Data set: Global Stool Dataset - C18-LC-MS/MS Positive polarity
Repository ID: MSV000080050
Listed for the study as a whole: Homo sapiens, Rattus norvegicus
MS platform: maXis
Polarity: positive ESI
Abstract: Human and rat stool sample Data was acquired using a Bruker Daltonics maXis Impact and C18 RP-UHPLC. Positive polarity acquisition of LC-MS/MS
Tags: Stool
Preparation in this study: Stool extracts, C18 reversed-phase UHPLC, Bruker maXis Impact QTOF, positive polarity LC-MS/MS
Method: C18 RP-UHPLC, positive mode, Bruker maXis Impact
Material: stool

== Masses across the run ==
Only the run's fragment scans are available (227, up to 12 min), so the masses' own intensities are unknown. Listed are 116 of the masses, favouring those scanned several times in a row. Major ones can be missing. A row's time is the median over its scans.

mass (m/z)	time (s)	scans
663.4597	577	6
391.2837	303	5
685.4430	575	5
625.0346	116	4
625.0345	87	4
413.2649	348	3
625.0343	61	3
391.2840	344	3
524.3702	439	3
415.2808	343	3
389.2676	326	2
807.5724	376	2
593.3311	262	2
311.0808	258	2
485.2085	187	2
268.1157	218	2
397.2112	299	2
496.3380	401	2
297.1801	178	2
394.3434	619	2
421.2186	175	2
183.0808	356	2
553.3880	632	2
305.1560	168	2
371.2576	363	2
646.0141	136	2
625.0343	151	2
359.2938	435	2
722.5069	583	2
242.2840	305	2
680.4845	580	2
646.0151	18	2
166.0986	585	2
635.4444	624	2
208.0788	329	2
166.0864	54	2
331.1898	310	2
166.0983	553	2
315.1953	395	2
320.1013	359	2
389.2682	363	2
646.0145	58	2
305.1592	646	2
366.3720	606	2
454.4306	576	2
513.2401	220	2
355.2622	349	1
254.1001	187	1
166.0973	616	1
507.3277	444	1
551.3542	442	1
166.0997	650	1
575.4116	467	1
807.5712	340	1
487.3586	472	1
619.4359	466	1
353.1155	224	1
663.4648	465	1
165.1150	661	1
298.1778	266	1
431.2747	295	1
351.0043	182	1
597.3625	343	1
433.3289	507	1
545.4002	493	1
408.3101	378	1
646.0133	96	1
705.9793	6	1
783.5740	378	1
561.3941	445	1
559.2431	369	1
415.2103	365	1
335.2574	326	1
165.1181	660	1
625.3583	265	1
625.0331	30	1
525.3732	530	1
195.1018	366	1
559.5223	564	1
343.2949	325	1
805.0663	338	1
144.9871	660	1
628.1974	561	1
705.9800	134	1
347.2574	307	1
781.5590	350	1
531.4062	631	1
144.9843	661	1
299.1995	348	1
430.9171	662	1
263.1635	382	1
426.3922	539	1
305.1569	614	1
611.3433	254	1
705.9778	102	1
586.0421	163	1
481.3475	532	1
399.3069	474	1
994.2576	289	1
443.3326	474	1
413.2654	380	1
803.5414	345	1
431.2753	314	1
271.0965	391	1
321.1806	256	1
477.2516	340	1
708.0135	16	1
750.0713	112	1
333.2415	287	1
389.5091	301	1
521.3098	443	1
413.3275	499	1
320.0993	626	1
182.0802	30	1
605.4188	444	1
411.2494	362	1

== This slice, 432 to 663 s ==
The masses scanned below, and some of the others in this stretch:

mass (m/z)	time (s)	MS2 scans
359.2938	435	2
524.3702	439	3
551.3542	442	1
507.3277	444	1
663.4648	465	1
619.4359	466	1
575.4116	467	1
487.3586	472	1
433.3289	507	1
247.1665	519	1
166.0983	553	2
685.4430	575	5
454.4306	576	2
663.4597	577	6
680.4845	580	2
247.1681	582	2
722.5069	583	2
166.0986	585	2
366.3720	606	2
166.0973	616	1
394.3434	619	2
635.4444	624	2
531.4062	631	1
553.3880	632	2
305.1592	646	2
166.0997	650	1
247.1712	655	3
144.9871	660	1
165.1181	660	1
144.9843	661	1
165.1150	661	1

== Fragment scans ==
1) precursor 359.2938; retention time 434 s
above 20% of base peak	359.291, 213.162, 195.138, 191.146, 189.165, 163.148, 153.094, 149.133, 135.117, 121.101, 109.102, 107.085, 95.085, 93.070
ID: Ion formula C24H39O2+; adduct and structure open.
Fragment ions: 93.070 C7H9+; 95.085 C7H11+; 107.085 C8H11+; 109.102 C8H13+; 121.101 C9H13+; 135.117 C10H15+; 149.133 C11H17+; 163.148 C12H19+ loss of C12H20O2; 189.165 C14H21+ loss of C10H18O2; 195.138 C12H19O2+ loss of C12H20; 213.162 C16H21+ loss of C8H18O2; 359.291 C24H39O2+ (precursor)

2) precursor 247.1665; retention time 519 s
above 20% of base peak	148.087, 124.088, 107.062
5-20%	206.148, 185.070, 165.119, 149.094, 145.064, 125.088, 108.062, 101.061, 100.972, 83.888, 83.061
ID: Ion formula C12H19N6+; adduct and structure open.
Fragment ions: 83.061 C4H7N2+ loss of C8H12N4; 124.088 C6H10N3+ loss of C6H9N3; 148.087 C8H10N3+ loss of C4H9N3

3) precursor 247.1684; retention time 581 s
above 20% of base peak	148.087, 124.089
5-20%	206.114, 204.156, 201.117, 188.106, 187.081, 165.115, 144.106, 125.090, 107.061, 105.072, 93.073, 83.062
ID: Ion formula C16H23O2+; adduct and structure open.

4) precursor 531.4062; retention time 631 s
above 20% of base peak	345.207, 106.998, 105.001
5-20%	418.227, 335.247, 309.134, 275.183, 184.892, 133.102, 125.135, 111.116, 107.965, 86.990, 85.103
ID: Tentative composition C30H59O5S+.

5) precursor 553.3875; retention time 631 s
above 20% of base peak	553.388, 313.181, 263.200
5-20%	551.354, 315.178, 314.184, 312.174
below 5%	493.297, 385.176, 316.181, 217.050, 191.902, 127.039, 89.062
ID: Tentative composition C30H58NaO5S+.
Structure candidates for C30H58O5S [M+Na]+, most likely first: Didodecyl 3,3'-sulphinylbispropionate, CCCCCCCCCCCCOC(=O)CC[S+]([O-])CCC(=O)OCCCCCCCCCCCC, p=37%; not listed, p=63%

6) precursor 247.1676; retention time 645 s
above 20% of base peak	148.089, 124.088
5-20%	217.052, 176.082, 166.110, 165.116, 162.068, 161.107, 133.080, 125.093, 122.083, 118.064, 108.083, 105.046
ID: Tentative composition C16H23O2+. This scan alone may not settle the call.

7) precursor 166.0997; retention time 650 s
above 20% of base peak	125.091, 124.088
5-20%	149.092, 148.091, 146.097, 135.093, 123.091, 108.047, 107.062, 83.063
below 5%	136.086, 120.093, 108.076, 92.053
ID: No confident formula. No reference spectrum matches.

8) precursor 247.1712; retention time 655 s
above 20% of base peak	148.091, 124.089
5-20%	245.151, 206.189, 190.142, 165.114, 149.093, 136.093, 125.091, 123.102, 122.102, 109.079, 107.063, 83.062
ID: Ion formula C16H23O2+; adduct and structure open. This scan alone may not settle the call.

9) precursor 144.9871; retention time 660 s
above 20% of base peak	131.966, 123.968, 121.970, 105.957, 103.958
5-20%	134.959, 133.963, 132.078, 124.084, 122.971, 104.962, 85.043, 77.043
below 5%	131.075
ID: Reads as inorganic or metal-containing ion.

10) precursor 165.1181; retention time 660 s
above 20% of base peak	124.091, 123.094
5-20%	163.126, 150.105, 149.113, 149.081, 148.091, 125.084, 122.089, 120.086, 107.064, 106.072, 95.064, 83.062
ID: Losses from the precursor: NH3 to 148.091. No confident formula. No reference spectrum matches.

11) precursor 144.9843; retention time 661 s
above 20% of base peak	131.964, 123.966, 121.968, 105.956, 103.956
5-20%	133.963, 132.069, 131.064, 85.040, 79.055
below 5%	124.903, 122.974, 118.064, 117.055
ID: Reads as inorganic or metal-containing ion.

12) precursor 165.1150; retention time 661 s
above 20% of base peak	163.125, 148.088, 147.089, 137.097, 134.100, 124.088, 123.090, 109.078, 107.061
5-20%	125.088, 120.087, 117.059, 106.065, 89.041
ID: Losses from the precursor: NH3 to 148.088. Low-mass fragments fit 106.065 C7H8N+. No confident formula. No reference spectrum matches.

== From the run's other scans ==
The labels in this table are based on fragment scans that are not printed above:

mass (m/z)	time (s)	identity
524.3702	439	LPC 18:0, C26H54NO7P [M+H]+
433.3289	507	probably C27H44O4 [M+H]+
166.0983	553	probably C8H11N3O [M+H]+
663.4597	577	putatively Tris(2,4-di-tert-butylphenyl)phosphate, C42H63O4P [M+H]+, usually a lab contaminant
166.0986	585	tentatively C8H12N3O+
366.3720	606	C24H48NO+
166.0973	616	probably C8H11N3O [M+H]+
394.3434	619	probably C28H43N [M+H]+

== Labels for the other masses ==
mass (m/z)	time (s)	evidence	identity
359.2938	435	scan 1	C24H39O2+
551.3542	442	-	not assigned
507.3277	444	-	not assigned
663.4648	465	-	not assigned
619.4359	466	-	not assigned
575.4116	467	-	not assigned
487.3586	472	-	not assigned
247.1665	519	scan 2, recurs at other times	C12H19N6+ (perhaps background, or a peak's tail)
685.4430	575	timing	probably [M+Na]+ of the molecule that gives 663.4597 (putatively Tris(2,4-di-tert-butylphenyl)phosphate), usually a lab contaminant
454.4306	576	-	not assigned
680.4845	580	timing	probably [M+NH4]+ of the molecule that gives 663.4597 (putatively Tris(2,4-di-tert-butylphenyl)phosphate), usually a lab contaminant
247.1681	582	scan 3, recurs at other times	C16H23O2+ (perhaps background, or a peak's tail)
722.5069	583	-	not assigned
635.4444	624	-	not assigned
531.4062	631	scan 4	tentatively C30H59O5S+
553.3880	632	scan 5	tentatively C30H58NaO5S+
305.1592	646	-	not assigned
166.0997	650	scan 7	not assigned
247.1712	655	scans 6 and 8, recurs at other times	tentatively C16H23O2+ (perhaps background, or a peak's tail)
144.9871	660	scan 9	probably an inorganic or metal-containing ion
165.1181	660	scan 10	not assigned
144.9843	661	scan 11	probably an inorganic or metal-containing ion
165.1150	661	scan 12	not assigned

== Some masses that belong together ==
- At 577 s, 3 masses probably come from one molecule, putatively Tris(2,4-di-tert-butylphenyl)phosphate (C42H63O4P), usually a lab contaminant: 663.4597 [M+H]+, 685.4430 [M+Na]+ and 680.4845 [M+NH4]+.